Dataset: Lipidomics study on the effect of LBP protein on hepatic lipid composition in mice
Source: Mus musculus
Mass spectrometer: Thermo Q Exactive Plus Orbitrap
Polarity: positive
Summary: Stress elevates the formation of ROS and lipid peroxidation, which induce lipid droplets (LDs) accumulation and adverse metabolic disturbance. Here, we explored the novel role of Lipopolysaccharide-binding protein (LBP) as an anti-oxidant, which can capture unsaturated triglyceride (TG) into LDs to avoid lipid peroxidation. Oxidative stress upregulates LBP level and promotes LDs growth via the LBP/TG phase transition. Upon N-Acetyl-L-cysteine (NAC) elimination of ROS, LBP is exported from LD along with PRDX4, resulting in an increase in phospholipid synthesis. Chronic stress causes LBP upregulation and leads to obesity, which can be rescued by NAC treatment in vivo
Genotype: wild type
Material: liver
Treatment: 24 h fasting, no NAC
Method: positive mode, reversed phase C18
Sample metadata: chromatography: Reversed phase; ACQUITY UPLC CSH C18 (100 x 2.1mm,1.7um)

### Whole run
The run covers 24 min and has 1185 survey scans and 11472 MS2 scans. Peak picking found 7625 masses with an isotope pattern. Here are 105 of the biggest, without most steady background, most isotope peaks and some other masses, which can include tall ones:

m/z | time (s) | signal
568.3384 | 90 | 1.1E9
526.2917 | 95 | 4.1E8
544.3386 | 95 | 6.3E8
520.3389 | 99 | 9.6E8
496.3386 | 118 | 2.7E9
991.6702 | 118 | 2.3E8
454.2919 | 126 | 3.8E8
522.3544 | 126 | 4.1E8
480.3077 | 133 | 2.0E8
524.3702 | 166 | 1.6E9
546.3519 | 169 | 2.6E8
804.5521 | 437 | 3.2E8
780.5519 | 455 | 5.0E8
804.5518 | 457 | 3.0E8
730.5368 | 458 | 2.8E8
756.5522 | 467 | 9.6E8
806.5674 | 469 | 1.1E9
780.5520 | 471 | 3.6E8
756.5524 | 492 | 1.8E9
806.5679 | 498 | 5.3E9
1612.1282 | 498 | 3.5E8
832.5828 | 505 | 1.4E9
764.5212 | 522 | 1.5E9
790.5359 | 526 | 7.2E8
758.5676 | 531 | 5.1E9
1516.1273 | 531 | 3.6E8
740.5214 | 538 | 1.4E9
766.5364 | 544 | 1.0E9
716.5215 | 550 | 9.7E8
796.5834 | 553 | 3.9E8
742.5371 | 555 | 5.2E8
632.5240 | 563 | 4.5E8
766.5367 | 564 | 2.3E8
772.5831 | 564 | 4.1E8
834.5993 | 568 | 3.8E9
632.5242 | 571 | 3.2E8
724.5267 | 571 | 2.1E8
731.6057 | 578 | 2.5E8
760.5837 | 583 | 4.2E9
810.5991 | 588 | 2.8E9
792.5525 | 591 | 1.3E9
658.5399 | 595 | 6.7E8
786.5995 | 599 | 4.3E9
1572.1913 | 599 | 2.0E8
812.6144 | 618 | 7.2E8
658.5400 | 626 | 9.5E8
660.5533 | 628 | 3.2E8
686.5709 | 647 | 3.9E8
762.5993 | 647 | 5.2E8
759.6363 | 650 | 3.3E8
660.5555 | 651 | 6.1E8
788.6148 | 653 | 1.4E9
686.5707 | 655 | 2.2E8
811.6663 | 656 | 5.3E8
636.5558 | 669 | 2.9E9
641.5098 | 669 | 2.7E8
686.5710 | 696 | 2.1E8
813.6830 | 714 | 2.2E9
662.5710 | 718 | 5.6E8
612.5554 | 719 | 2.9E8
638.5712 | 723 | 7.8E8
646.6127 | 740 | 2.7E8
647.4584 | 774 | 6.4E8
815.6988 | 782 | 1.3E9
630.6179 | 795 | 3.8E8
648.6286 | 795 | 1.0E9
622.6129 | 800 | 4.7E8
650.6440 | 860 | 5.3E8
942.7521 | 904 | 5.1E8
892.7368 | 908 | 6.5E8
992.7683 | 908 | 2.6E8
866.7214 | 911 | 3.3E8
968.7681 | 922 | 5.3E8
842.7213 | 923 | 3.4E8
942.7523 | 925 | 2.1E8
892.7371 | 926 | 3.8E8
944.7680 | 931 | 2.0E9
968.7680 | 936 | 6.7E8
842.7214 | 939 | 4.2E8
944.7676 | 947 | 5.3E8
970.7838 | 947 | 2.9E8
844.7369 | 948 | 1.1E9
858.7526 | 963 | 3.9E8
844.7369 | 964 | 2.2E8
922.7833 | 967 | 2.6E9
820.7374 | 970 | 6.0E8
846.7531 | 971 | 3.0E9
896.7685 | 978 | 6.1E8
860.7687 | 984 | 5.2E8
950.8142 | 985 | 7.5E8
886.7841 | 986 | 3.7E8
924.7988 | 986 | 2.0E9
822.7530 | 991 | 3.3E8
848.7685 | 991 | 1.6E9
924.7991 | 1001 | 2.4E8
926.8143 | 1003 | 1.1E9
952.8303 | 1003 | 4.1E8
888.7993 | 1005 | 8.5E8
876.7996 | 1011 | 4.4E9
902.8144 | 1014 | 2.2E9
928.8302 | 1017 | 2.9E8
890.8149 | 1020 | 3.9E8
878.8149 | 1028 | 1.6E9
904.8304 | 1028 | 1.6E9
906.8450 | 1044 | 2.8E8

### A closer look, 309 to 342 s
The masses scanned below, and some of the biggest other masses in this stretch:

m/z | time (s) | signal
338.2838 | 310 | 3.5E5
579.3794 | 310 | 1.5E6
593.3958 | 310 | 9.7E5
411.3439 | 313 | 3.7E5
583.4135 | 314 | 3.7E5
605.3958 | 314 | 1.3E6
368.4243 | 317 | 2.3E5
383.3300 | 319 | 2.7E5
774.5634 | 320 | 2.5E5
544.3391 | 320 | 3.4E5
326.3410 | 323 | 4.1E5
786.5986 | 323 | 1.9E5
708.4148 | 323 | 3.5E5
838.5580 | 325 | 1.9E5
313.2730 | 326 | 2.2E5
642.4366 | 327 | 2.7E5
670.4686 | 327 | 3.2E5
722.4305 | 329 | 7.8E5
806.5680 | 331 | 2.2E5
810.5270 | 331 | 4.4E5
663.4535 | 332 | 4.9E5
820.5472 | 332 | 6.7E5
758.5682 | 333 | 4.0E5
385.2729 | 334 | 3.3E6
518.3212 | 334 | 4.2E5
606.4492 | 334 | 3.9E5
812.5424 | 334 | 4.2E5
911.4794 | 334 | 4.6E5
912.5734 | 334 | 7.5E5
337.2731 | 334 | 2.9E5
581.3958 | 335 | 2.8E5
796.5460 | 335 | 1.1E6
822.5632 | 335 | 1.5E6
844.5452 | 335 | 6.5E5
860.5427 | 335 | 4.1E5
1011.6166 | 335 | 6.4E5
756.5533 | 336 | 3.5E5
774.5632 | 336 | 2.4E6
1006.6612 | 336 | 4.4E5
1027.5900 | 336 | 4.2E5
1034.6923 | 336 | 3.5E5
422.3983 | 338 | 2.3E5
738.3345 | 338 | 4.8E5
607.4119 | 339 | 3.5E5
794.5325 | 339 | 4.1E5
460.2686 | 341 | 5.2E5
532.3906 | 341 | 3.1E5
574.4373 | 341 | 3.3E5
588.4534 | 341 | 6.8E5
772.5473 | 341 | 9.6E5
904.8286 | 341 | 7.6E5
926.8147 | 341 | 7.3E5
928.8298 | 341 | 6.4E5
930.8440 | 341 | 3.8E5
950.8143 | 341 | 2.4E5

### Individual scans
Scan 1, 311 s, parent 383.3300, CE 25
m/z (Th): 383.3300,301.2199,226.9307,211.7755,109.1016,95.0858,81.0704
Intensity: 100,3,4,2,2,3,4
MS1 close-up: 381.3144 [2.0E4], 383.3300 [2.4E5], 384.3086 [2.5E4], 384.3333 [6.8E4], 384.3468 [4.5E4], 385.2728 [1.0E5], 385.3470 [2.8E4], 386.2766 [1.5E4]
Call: Tentative composition C27H43O+. (p = 0.83).
Peak assignments:
  383.3300 C27H43O+ precursor
  109.1016 C8H13+
  95.0858 C7H11+
  81.0704 C6H9+
Ranked candidates for C27H42O [M+H]+:
  0.17 3,5-cholestadien-7-one, CC(C)CCCC(C)C1CCC2C3C(=O)C=C4C=CCCC4(C)C3CCC12C
  0.11 CC(C)CCCC(C)C1CCC2C3C(C=O)=C4C=CCCC4(C)C3CCC12C
  0.06 7-dehydrodesmosterol, CC(C)=CCCC(C)C1CCC2C3=CC=C4CC(O)CCC4(C)C3CCC21C
  0.05 CC(C)CCCC(C)C1CCC2C3=CC(=O)C45CC4CCC5(C)C3CCC21C
  0.04 CC(C=CC1CC1C)C1CCC2C3CCC4=CC(O)CCC4(C)C3CCC12C
  0.57 not listed

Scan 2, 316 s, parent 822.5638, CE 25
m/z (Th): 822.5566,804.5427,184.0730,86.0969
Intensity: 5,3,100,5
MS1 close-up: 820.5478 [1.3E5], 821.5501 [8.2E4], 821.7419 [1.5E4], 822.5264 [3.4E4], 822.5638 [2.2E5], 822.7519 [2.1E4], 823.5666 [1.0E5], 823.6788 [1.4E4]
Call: Probably PC 38:6;O, C46H80NO9P, as [M+H]+. (p = 0.89).
Peak assignments:
  822.5566 C46H81NO9P+ precursor
  184.0730 C5H15NO4P+
  86.0969 C5H12N+

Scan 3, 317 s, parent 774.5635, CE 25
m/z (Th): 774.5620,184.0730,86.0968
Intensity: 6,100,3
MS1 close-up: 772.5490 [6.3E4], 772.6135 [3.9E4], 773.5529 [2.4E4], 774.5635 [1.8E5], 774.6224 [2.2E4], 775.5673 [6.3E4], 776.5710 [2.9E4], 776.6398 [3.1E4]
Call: C42H81NO9P+; most likely C42H80NO9P as [M+H]+. No structure assigned. (p = 0.85). Likely class: Glycerophospholipids.
Peak assignments:
  774.5620 C42H81NO9P+ precursor
  184.0730 C5H15NO4P+

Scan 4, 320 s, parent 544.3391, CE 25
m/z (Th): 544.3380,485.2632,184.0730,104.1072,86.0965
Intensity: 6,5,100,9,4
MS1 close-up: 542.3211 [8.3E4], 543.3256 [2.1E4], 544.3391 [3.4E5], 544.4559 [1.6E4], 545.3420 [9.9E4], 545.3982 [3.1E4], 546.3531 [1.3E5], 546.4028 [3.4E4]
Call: [M+H]+ of LPC 20:4, C28H50NO7P (rule-based lipid annotation).
Peak assignments:
  544.3380 C28H51NO7P+ precursor
  184.0730 C5H15NO4P+
  104.1072 C5H14NO+
  86.0965 C5H12N+

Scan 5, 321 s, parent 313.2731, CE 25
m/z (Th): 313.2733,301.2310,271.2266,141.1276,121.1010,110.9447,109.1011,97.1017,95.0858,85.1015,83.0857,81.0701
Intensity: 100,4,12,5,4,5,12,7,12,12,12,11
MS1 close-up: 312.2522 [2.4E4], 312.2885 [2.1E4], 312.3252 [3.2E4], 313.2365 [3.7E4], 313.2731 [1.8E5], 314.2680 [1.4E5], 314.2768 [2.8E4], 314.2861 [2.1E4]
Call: Ion formula C19H37O3+; adduct and structure open. (p = 1.00). Likely class: Glycerolipids. Possibly formed in the source.
Peak assignments:
  313.2733 C19H37O3+ precursor
  271.2266 C16H31O3+ (C3H6 lost)
  141.1276 C9H17O+
  121.1010 C9H13+
  109.1011 C8H13+
  97.1017 C7H13+
  95.0858 C7H11+
  85.1015 C6H13+
  83.0857 C6H11+
  81.0701 C6H9+

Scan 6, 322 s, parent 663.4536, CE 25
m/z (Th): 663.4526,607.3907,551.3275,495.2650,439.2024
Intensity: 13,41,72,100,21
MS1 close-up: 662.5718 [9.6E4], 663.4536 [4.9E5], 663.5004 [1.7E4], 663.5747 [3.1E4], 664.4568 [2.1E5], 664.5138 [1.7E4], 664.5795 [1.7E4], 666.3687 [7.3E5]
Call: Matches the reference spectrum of Tris(2,4-di-tert-butylphenyl)phosphate. Formula C42H63O4P, ion [M+H]+, structure CC(C)(C)c1ccc(OP(=O)(Oc2ccc(C(C)(C)C)cc2C(C)(C)C)Oc2ccc(C(C)(C)C)cc2C(C)(C)C)c(C(C)(C)C)c1. Class: Organic acids and derivatives / Organic phosphoric acids and derivatives.
Peak assignments:
  663.4526 C42H64O4P+ precursor
  607.3907 C38H56O4P+ (C4H8 lost)
  551.3275 C34H48O4P+
  495.2650 C30H40O4P+
  439.2024 C26H32O4P+

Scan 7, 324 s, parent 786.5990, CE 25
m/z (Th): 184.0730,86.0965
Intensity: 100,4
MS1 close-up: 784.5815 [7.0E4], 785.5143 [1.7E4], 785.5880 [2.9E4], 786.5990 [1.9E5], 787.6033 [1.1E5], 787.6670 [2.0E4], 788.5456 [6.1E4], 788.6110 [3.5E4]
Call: Lipid: PC 36:2 (C44H84NO8P, [M+H]+).
Peak assignments:
  184.0730 C5H15NO4P+

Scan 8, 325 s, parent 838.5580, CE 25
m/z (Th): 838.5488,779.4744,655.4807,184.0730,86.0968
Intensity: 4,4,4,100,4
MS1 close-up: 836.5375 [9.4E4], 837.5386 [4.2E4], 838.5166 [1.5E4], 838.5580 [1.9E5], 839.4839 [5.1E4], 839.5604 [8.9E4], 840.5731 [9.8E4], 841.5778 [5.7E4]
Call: Ion formula C46H81NO10P+; adduct and structure open. (p = 0.97). Likely class: Glycerophospholipids.
Peak assignments:
  184.0730 C5H15NO4P+
  86.0968 C5H12N+

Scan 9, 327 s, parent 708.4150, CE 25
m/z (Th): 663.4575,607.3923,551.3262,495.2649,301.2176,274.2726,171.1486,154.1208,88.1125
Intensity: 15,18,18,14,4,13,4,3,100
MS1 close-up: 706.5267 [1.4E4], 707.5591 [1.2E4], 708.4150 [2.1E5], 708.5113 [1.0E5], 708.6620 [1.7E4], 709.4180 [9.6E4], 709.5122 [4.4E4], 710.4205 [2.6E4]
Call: Formula only (level 4): C40H50FN9O2, [M+H]+.
Peak assignments:
  607.3923 C38H48FN6+
  301.2176 C20H29O2+
  274.2726 C12H32N7+
  88.1125 C5H14N+

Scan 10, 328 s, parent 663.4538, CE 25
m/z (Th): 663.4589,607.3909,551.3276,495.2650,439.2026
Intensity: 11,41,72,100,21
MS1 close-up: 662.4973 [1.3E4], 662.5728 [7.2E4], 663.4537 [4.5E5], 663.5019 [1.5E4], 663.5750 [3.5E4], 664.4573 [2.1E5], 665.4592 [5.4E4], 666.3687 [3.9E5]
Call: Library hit: Tris(2,4-di-tert-butylphenyl)phosphate; C42H63O4P; [M+H]+; CC(C)(C)c1ccc(OP(=O)(Oc2ccc(C(C)(C)C)cc2C(C)(C)C)Oc2ccc(C(C)(C)C)cc2C(C)(C)C)c(C(C)(C)C)c1. Belongs to Organic acids and derivatives > Organic phosphoric acids and derivatives.
Peak assignments:
  663.4589 C42H64O4P+ precursor
  607.3909 C38H56O4P+ (C4H8 lost)
  551.3276 C34H48O4P+
  495.2650 C30H40O4P+
  439.2026 C26H32O4P+

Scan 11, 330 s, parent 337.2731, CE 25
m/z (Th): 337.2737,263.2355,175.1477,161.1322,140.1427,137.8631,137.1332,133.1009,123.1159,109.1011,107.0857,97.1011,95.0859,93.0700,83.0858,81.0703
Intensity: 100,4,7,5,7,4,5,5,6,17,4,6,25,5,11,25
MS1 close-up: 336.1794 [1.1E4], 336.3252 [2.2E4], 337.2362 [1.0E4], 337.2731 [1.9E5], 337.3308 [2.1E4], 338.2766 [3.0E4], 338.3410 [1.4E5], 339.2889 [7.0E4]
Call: Ion formula C21H37O3+; adduct and structure open. Possibly formed in the source. (p = 1.00).
Peak assignments:
  337.2737 C21H37O3+ precursor
  175.1477 C13H19+
  161.1322 C12H17+
  137.1332 C10H17+
  133.1009 C10H13+
  109.1011 C8H13+
  107.0857 C8H11+
  97.1011 C7H13+
  95.0859 C7H11+
  93.0700 C7H9+
  83.0858 C6H11+
  81.0703 C6H9+

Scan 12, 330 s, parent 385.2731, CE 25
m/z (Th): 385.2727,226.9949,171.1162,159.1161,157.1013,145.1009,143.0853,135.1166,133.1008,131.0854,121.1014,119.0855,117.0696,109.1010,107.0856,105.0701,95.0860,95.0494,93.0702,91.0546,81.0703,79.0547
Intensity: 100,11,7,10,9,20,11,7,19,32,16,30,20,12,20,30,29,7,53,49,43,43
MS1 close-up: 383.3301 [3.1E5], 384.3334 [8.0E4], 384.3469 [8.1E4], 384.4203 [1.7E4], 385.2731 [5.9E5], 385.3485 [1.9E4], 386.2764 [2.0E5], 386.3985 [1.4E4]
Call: Ion formula C25H37O3+; adduct and structure open. (p = 1.00).
Peak assignments:
  385.2727 C25H37O3+ precursor
  171.1162 C13H15+
  157.1013 C12H13+
  145.1009 C11H13+
  143.0853 C11H11+
  135.1166 C10H15+
  133.1008 C10H13+
  131.0854 C10H11+
  121.1014 C9H13+
  119.0855 C9H11+
  117.0696 C9H9+
  109.1010 C8H13+
  107.0856 C8H11+
  105.0701 C8H9+
  95.0860 C7H11+
  95.0494 C6H7O+
  93.0702 C7H9+
  91.0546 C7H7+
  81.0703 C6H9+
  79.0547 C6H7+

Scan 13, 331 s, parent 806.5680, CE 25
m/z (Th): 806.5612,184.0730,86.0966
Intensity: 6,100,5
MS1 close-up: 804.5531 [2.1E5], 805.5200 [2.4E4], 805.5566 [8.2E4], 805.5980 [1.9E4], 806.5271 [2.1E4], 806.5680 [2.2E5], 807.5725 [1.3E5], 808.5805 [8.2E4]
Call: Lipid: PC 38:6 (C46H80NO8P, [M+H]+).
Peak assignments:
  184.0730 C5H15NO4P+
  86.0966 C5H12N+

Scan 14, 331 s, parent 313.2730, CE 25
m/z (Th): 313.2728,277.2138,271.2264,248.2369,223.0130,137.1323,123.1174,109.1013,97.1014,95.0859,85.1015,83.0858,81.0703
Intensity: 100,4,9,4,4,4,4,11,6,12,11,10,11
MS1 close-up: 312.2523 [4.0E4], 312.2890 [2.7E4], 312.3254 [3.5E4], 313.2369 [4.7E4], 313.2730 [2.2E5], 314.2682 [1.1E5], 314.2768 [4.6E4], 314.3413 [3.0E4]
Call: Ion formula C19H37O3+; adduct and structure open. (p = 1.00). Likely class: Glycerolipids. Possibly formed in the source.
Peak assignments:
  313.2728 C19H37O3+ precursor
  271.2264 C16H31O3+ (C3H6 lost)
  137.1323 C10H17+
  123.1174 C9H15+
  109.1013 C8H13+
  97.1014 C7H13+
  95.0859 C7H11+
  85.1015 C6H13+
  83.0858 C6H11+
  81.0703 C6H9+

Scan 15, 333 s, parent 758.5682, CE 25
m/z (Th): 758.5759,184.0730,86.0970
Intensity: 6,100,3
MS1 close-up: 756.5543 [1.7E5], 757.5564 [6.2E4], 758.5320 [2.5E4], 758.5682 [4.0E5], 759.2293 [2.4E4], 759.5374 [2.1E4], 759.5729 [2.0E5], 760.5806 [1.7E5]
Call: Level 3: PC 34:2 | C42H80NO8P | [M+H]+. Sum composition; the individual chains are not resolved.
Peak assignments:
  758.5759 C42H81NO8P+ precursor
  184.0730 C5H15NO4P+

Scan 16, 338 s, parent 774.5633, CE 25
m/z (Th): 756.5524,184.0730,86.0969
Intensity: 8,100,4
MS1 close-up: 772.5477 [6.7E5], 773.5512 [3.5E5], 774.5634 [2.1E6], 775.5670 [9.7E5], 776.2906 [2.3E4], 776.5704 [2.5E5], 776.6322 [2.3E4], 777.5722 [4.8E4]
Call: C42H81NO9P+; most likely C42H80NO9P as [M+H]+. No structure assigned. (p = 0.85). Likely class: Glycerophospholipids.
Peak assignments:
  756.5524 C42H79NO8P+ (H2O lost)
  184.0730 C5H15NO4P+

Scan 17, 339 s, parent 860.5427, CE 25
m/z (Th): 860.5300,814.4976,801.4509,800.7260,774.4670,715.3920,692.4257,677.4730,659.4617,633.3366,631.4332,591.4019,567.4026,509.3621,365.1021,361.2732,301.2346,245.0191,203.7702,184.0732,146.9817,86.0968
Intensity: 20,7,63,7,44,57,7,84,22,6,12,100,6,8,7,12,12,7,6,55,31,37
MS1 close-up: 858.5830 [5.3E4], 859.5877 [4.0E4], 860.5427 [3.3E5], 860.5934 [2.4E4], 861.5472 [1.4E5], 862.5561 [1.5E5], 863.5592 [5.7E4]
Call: C48H79NO10P+; most likely C48H78NO10P as [M+H]+. No structure assigned. (p = 0.83). Likely class: Glycerophospholipids. A better scan would help confirm this.
Peak assignments:
  774.4670 C47H67O7P+•
  631.4332 C34H64O8P+
  591.4019 C31H60O8P+
  567.4026 C29H60O8P+
  361.2732 C23H37O3+
  184.0732 C5H15NO4P+
  86.0968 C5H12N+

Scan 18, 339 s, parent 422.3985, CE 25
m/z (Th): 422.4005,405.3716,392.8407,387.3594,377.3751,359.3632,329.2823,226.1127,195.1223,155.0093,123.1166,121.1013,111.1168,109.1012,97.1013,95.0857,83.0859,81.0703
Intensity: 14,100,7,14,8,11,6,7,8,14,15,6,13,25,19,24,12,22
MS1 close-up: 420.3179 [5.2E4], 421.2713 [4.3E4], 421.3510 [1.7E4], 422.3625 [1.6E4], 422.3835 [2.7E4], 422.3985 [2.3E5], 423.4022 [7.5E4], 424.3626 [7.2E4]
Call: Tentative composition C27H52NO2+. (p = 0.76).
Peak assignments:
  422.4005 C27H52NO2+ precursor
  405.3716 C27H49O2+ (NH3 lost)
  123.1166 C9H15+
  121.1013 C9H13+
  111.1168 C8H15+
  109.1012 C8H13+
  97.1013 C7H13+
  95.0857 C7H11+
  83.0859 C6H11+
  81.0703 C6H9+

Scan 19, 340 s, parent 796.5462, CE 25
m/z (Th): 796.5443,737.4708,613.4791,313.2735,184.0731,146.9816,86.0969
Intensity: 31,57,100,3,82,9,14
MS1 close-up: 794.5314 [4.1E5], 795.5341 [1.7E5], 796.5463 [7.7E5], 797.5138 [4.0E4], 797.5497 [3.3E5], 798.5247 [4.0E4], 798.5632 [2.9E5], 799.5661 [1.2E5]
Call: Elutes with scan 16, and the two masses fit one molecule, C42H80NO9P, as [M+H]+ there and [M+Na]+ here. Probably PC 34:2;O, C42H80NO9P, as [M+Na]+. Another ion of the same compound would help confirm this. (p = 0.75).
Peak assignments:
  796.5443 C42H80NNaO9P+ precursor
  146.9816 C2H5NaO4P+
  86.0969 C5H12N+

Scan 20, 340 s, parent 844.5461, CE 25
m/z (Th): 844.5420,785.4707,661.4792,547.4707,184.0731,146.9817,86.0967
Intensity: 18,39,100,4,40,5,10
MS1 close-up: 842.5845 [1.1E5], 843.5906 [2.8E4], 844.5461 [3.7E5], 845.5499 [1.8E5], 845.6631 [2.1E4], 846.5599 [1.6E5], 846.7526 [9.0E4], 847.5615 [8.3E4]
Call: Probably PC 38:6;O, C46H80NO9P, as [M+Na]+. (p = 0.79).
Peak assignments:
  844.5420 C46H80NNaO9P+ precursor
  146.9817 C2H5NaO4P+
  86.0967 C5H12N+

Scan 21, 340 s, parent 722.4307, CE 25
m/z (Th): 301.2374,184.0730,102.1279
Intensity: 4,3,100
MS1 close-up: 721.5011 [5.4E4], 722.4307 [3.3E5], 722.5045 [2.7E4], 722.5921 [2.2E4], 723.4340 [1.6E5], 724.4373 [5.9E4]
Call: By mass alone: 102.1279 C6H16N+. Formula candidates: C35H64NO14+, score 0.48.

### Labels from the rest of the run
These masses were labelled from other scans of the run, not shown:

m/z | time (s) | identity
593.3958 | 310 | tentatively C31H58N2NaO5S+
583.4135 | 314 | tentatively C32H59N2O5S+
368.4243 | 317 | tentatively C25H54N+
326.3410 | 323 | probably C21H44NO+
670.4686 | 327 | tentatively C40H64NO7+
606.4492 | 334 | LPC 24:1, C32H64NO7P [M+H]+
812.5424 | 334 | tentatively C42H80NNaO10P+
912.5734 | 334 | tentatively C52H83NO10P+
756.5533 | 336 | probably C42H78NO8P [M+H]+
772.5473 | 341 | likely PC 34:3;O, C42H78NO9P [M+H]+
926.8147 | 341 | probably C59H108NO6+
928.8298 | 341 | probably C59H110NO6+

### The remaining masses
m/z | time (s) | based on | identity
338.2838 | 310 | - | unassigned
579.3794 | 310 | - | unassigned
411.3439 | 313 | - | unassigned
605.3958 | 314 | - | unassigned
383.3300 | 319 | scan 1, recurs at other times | tentatively C27H43O+ (perhaps background, or a peak's tail)
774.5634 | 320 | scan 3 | probably C42H80NO9P [M+H]+
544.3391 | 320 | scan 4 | LPC 20:4, C28H50NO7P [M+H]+
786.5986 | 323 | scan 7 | PC 36:2, C44H84NO8P [M+H]+
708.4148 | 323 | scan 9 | probably C40H50FN9O2 [M+H]+
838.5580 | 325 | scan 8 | C46H81NO10P+
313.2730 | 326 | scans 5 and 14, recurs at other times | C19H37O3+ (perhaps background, or a peak's tail)
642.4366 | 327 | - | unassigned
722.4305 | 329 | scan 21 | unassigned
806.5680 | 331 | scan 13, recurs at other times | PC 38:6, C46H80NO8P [M+H]+ (perhaps background, or a peak's tail)
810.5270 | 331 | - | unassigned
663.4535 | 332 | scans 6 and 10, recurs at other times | putatively Tris(2,4-di-tert-butylphenyl)phosphate, C42H63O4P [M+H]+, usually a lab contaminant (perhaps background, or a peak's tail)
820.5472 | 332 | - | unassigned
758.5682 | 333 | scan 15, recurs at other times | PC 34:2, C42H80NO8P [M+H]+ (perhaps background, or a peak's tail)
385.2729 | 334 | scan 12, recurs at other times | C25H37O3+ (perhaps background, or a peak's tail)
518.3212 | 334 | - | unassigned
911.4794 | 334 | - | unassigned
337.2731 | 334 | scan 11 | C21H37O3+
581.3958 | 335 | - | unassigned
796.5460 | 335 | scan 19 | likely PC 34:2;O, C42H80NO9P [M+Na]+
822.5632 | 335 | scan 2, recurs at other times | likely PC 38:6;O, C46H80NO9P [M+H]+ (perhaps background, or a peak's tail)
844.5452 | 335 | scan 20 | likely PC 38:6;O, C46H80NO9P [M+Na]+
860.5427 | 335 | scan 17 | probably C48H78NO10P [M+H]+
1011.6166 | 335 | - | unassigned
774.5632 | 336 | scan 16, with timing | probably [M+H]+ of the molecule that gives 796.5460 (likely PC 34:2;O)
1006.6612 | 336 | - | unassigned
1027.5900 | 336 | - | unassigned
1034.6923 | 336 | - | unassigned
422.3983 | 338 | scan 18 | tentatively C27H52NO2+
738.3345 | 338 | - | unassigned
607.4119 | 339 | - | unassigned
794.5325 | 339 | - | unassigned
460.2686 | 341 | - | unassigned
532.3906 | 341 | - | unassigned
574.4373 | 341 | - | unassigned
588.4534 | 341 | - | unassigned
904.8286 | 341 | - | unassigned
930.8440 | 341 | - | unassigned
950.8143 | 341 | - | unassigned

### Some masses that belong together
- At 335 s, 2 masses probably come from one molecule, likely PC 34:2;O (C42H80NO9P): 796.5460 [M+Na]+ and 774.5632 [M+H]+.